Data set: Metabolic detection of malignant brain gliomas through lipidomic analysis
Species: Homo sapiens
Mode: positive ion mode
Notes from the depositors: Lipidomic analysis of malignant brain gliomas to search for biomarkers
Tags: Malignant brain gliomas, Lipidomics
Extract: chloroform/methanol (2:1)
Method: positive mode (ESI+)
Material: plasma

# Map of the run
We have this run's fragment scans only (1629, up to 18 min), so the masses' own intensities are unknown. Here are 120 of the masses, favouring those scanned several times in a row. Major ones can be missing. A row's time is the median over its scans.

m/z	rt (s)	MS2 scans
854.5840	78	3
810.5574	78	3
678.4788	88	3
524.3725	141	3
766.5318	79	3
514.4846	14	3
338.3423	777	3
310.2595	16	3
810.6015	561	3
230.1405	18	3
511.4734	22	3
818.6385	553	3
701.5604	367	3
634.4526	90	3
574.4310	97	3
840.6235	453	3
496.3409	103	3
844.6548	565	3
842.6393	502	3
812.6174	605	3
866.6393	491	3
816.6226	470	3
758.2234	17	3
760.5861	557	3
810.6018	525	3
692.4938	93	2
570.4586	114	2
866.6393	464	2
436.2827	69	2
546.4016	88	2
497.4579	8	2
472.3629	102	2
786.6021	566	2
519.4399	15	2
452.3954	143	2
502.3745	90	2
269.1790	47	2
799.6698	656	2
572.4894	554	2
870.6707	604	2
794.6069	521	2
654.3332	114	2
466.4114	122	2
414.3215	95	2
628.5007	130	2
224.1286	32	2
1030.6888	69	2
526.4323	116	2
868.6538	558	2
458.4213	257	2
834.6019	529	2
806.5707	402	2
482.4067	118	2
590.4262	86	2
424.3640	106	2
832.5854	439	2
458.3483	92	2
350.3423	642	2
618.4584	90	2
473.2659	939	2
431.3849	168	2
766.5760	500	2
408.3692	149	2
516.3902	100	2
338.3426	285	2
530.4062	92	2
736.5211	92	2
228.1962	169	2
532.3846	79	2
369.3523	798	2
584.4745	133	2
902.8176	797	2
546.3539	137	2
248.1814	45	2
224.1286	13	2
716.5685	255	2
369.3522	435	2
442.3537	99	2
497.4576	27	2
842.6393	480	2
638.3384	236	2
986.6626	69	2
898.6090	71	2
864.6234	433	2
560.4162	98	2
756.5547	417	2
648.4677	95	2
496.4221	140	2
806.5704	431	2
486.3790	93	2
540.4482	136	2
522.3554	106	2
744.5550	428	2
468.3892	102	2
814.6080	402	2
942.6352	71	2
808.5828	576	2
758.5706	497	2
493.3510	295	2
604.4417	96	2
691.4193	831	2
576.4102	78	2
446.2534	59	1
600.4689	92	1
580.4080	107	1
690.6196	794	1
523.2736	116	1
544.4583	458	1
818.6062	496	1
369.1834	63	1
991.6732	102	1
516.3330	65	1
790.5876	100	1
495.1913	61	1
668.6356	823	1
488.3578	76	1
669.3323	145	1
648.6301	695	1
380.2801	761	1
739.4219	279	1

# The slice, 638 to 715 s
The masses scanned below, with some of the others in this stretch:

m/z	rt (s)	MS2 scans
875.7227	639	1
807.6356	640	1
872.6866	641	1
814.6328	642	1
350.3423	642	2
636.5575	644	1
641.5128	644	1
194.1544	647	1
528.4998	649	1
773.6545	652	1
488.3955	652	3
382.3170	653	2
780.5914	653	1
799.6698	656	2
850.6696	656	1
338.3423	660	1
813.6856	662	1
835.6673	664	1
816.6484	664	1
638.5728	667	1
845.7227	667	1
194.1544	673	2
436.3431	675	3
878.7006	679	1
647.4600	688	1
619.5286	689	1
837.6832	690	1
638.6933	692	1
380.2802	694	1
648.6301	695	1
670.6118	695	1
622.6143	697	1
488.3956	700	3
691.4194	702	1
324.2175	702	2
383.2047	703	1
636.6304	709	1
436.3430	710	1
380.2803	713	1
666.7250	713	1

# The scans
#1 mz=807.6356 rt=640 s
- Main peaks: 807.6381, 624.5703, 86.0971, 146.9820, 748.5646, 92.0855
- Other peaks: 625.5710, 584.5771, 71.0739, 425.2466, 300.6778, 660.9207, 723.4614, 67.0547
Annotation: A weak lead: SM 40:2;O2, C45H89N2O6P, [M+Na]+. (p = 0.56).
Annotated peaks:
m/z 67.0547 C5H7+
m/z 86.0971 C5H12N+
m/z 146.9820 C2H5NaO4P+
m/z 584.5771 C38H75NNaO+
m/z 624.5703 C40H75NNaO2+ (loss of C5H14NO4P)
m/z 748.5646 C42H80NNaO6P+ (loss of C3H9N)
m/z 807.6381 C45H89N2NaO6P+ (precursor)

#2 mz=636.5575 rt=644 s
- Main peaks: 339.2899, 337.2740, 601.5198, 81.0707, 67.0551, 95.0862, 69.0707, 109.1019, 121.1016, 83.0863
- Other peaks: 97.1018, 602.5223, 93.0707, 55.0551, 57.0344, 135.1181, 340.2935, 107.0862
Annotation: Lipid: DG 18:1_18:2 (C39H70O5, [M+NH4]+).
Annotated peaks:
m/z 55.0551 C4H7+
m/z 57.0344 C3H5O+
m/z 67.0551 C5H7+
m/z 69.0707 C5H9+
m/z 81.0707 C6H9+
m/z 83.0863 C6H11+
m/z 93.0707 C7H9+
m/z 95.0862 C7H11+
m/z 97.1018 C7H13+
m/z 107.0862 C8H11+
m/z 109.1019 C8H13+
m/z 121.1016 C9H13+
m/z 135.1181 C10H15+
m/z 339.2899 C21H39O3+
m/z 601.5198 C39H69O4+ (loss of H2O + NH3)

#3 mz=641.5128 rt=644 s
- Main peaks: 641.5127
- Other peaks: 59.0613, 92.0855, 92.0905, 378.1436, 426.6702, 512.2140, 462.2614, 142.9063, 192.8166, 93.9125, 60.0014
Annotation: Comes out with scan 2, and together they fit one molecule, C39H70O5, as [M+NH4]+ there and [M+Na]+ here. The ion is then C39H70NaO5+.

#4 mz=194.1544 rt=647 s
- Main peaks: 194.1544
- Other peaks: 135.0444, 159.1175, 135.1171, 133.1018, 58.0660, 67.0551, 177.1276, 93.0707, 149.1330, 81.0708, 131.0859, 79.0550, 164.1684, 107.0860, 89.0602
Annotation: Likely formula C12H19NO ([M+H]+, ion C12H20NO+). (p = 0.72).
Annotated peaks:
m/z 58.0660 C3H8N+ (loss of C9H12O)
m/z 67.0551 C5H7+ (loss of C7H13NO)
m/z 79.0550 C6H7+ (loss of C6H13NO)
m/z 81.0708 C6H9+ (loss of C6H11NO)
m/z 93.0707 C7H9+ (loss of C5H11NO)
m/z 107.0860 C8H11+ (loss of C4H9NO)
m/z 131.0859 C10H11+
m/z 133.1018 C10H13+ (loss of C2H7NO)
m/z 135.1171 C10H15+ (loss of C2H5NO)
m/z 149.1330 C11H17+ (loss of CH3NO)
m/z 159.1175 C12H15+ (loss of H2O + NH3)
m/z 177.1276 C12H17O+ (loss of NH3)
m/z 194.1544 C12H20NO+ (precursor)

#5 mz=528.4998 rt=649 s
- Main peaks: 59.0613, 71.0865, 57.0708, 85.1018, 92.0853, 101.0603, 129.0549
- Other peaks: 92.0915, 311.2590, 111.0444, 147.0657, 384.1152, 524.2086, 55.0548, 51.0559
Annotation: Likely formula C32H62O4 ([M+NH4]+, ion C32H66NO4+). (p = 0.89). Likely class: Fatty Acyls.
Chance of each structure for C32H62O4 [M+NH4]+:
bis(11-methyldodecyl) hexanedioate, CC(C)CCCCCCCCCCOC(=O)CCCCC(=O)OCCCCCCCCCCC(C)C (0.16)
ditridecyl hexanedioate, CCCCCCCCCCCCCOC(=O)CCCCC(=O)OCCCCCCCCCCCCC (0.12)
not listed (0.72)
Annotated peaks:
m/z 55.0548 C4H7+
m/z 57.0708 C4H9+
m/z 71.0865 C5H11+
m/z 85.1018 C6H13+
m/z 101.0603 C5H9O2+
m/z 111.0444 C6H7O2+
m/z 129.0549 C6H9O3+
m/z 147.0657 C6H11O4+

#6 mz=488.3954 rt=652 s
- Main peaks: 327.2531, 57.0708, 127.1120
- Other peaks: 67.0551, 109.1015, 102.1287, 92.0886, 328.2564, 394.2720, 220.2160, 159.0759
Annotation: Tentative composition C27H54NO6+.

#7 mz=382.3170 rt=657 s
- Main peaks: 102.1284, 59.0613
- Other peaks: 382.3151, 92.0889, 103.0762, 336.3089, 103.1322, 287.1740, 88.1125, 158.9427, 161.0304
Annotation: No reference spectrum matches. No formula scored well. By mass alone: 103.0762 C5H11O2+, 102.1284 C6H16N+, 88.1125 C5H14N+.

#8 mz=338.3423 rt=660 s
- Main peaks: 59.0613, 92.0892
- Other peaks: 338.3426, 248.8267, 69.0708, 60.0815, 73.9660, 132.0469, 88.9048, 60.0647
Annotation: Tentative composition C22H44NO+. This spectrum alone may not be enough to confirm it. Some main peaks are unassigned, so the spectrum may be mixed.

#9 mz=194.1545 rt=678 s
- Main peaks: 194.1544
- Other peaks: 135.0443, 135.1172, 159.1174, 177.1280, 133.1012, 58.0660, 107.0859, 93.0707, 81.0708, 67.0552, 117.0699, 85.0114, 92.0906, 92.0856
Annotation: Likely formula C12H19NO ([M+H]+, ion C12H20NO+). (p = 0.71).
Annotated peaks:
m/z 58.0660 C3H8N+ (loss of C9H12O)
m/z 67.0552 C5H7+ (loss of C7H13NO)
m/z 81.0708 C6H9+ (loss of C6H11NO)
m/z 93.0707 C7H9+ (loss of C5H11NO)
m/z 107.0859 C8H11+ (loss of C4H9NO)
m/z 117.0699 C9H9+
m/z 133.1012 C10H13+ (loss of C2H7NO)
m/z 135.1172 C10H15+ (loss of C2H5NO)
m/z 159.1174 C12H15+ (loss of H2O + NH3)
m/z 177.1280 C12H17O+ (loss of NH3)
m/z 194.1544 C12H20NO+ (precursor)

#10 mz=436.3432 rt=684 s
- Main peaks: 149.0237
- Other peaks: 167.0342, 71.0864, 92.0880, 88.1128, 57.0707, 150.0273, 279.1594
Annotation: Likely formula C26H42O4 ([M+NH4]+, ion C26H46NO4+). (p = 0.91). Likely class: Benzene and substituted derivatives.
Chance of each structure for C26H42O4 [M+NH4]+:
Dinonyl phthalate, CCCCCCCCCOC(=O)c1ccccc1C(=O)OCCCCCCCCC (0.11)
Octyl decyl phthalate, CCCCCCCCCCOC(=O)c1ccccc1C(=O)OCCCCCCCC (0.05)
1-O-heptyl 2-O-undecyl benzene-1,2-dicarboxylate, CCCCCCCCCCCOC(=O)c1ccccc1C(=O)OCCCCCCC (0.04)
bis(2-ethylheptyl) benzene-1,2-dicarboxylate, CCCCCC(CC)COC(=O)c1ccccc1C(=O)OCC(CC)CCCCC (0.03)
not listed (0.77)
Annotated peaks:
m/z 57.0707 C4H9+
m/z 71.0864 C5H11+
m/z 149.0237 C8H5O3+
m/z 167.0342 C8H7O4+

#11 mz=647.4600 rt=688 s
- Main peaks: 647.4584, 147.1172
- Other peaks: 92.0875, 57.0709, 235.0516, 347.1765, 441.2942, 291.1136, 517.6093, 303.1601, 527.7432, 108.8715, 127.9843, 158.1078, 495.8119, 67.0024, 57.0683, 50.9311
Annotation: The ion is C42H64O3P+. A better scan would help confirm this.

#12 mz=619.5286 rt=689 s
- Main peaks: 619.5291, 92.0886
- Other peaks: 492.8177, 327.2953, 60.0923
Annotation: The ion is C37H72NaO5+. This ion alone may not settle the call.

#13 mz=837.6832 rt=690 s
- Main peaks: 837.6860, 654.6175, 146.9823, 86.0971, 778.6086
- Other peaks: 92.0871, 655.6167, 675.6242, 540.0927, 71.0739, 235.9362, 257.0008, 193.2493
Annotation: Probably SM 42:1;O2, C47H95N2O6P, as [M+Na]+. (p = 0.81).
Annotated peaks:
m/z 86.0971 C5H12N+
m/z 146.9823 C2H5NaO4P+
m/z 654.6175 C42H81NNaO2+ (loss of C5H14NO4P)
m/z 837.6860 C47H95N2NaO6P+ (precursor)

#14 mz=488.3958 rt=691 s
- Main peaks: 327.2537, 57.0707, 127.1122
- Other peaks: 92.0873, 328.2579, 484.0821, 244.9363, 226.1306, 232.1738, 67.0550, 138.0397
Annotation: Tentative composition C27H54NO6+.
Annotated peaks:
m/z 57.0707 C4H9+
m/z 67.0550 C5H7+
m/z 127.1122 C8H15O+
m/z 226.1306 C8H20NO6+
m/z 327.2537 C19H35O4+ (loss of C8H19NO2)

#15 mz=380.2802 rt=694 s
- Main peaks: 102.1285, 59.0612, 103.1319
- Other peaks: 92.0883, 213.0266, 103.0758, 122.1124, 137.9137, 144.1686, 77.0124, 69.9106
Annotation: Tentative composition C22H38NO4+. Some main peaks are unassigned, so the spectrum may be mixed.

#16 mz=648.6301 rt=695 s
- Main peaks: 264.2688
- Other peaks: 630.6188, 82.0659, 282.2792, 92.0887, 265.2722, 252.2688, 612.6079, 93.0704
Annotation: The fragments point to ceramide: Cer 18:1;O2/24:1, C42H81NO3, [M+H]+.
Annotated peaks:
m/z 82.0659 C5H8N+

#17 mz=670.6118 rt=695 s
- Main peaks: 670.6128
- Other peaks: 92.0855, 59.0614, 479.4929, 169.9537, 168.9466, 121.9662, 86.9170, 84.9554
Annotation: Elutes with scan 16, and together they fit one molecule, C42H81NO3, as [M+H]+ there and [M+Na]+ here. So this ion is probably C42H81NNaO3+.

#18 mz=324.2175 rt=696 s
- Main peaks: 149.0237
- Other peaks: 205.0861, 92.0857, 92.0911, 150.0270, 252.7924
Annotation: [M+NH4]+ of C18H26O4; a weak lead is 2-O-(3-methylbutyl) 1-O-pentyl benzene-1,2-dicarboxylate, CCCCCOC(=O)c1ccccc1C(=O)OCCC(C)C or something close to it. (p = 0.51). Likely class: Benzene and substituted derivatives.
Annotated peaks:
m/z 149.0237 C8H5O3+

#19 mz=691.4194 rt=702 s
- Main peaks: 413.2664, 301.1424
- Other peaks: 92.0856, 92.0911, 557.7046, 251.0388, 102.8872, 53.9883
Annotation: Tentative composition C40H60NaO8+. A better scan would help confirm this.

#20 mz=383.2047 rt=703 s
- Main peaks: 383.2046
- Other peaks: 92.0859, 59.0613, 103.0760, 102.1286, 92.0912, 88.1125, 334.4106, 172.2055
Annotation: Tentative composition C18H32NaO7+. A better scan would help confirm this.

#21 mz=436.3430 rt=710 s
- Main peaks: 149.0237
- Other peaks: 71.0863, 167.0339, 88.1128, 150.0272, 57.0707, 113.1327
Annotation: Likely formula C26H42O4 ([M+NH4]+, ion C26H46NO4+). (p = 0.92). Likely class: Benzene and substituted derivatives.
Chance of each structure for C26H42O4 [M+NH4]+:
Dinonyl phthalate, CCCCCCCCCOC(=O)c1ccccc1C(=O)OCCCCCCCCC (0.11)
Octyl decyl phthalate, CCCCCCCCCCOC(=O)c1ccccc1C(=O)OCCCCCCCC (0.05)
1-O-heptyl 2-O-undecyl benzene-1,2-dicarboxylate, CCCCCCCCCCCOC(=O)c1ccccc1C(=O)OCCCCCCC (0.04)
bis(2-ethylheptyl) benzene-1,2-dicarboxylate, CCCCCC(CC)COC(=O)c1ccccc1C(=O)OCC(CC)CCCCC (0.03)
not listed (0.77)
Annotated peaks:
m/z 71.0863 C5H11+
m/z 149.0237 C8H5O3+
m/z 167.0339 C8H7O4+

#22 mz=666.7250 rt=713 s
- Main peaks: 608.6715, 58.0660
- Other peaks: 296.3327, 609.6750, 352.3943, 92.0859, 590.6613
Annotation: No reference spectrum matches. Tentative formulas, best first: C43H92N3O+ 0.24.

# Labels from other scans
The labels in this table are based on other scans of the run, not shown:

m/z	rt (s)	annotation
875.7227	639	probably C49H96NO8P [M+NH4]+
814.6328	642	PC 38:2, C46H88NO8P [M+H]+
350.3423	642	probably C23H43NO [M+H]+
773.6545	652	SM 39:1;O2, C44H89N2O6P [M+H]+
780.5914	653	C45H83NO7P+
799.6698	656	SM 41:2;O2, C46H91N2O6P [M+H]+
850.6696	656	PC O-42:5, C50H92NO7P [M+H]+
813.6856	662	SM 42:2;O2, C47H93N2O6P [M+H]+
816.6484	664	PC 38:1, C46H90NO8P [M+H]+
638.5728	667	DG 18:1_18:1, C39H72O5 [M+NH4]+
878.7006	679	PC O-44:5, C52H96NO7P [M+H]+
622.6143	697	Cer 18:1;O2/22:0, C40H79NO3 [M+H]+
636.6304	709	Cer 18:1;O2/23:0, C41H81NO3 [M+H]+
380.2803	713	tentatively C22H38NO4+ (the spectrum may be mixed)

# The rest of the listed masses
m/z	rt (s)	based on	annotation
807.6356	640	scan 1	tentatively SM 40:2;O2, C45H89N2O6P [M+Na]+
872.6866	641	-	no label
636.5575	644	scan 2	DG 18:1_18:2, C39H70O5 [M+NH4]+
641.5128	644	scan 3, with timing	probably [M+Na]+ of the molecule that gives 636.5575 (DG 18:1_18:2)
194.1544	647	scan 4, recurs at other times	probably C12H19NO [M+H]+ (perhaps background, or a peak's tail)
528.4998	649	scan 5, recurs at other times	probably C32H62O4 [M+NH4]+ (perhaps background, or a peak's tail)
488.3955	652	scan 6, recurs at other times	tentatively C27H54NO6+ (perhaps background, or a peak's tail)
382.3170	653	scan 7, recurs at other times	no label (perhaps background, or a peak's tail)
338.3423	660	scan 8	tentatively C22H44NO+ (the spectrum may be mixed)
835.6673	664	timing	probably [M+Na]+ of the molecule that gives 813.6856 (SM 42:2;O2)
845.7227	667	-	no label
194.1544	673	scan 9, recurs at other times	probably C12H19NO [M+H]+ (perhaps background, or a peak's tail)
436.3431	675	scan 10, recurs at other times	probably C26H42O4 [M+NH4]+ (perhaps background, or a peak's tail)
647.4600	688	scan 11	probably C42H64O3P+
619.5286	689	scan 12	probably C37H72NaO5+
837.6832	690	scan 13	likely SM 42:1;O2, C47H95N2O6P [M+Na]+
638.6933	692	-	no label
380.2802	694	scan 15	tentatively C22H38NO4+ (the spectrum may be mixed)
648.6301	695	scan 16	Cer 18:1;O2/24:1, C42H81NO3 [M+H]+
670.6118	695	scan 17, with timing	probably [M+Na]+ of the molecule that gives 648.6301 (Cer 18:1;O2/24:1)
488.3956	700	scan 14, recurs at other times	tentatively C27H54NO6+ (perhaps background, or a peak's tail)
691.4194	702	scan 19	tentatively C40H60NaO8+
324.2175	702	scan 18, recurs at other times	tentatively 2-O-(3-methylbutyl) 1-O-pentyl benzene-1,2-dicarboxylate or an isomer, C18H26O4 [M+NH4]+, usually a lab contaminant (perhaps background, or a peak's tail)
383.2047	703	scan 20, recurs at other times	tentatively C18H32NaO7+ (perhaps background, or a peak's tail)
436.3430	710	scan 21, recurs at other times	probably C26H42O4 [M+NH4]+ (perhaps background, or a peak's tail)
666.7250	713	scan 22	no label

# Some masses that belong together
- At 644 s, 2 masses probably come from one molecule, DG 18:1_18:2 (C39H70O5): 636.5575 [M+NH4]+ and 641.5128 [M+Na]+.
- At 662 s, 2 masses probably come from one molecule, SM 42:2;O2 (C47H93N2O6P): 813.6856 [M+H]+ and 835.6673 [M+Na]+.
- At 695 s, 2 masses probably come from one molecule, Cer 18:1;O2/24:1 (C42H81NO3): 648.6301 [M+H]+ and 670.6118 [M+Na]+.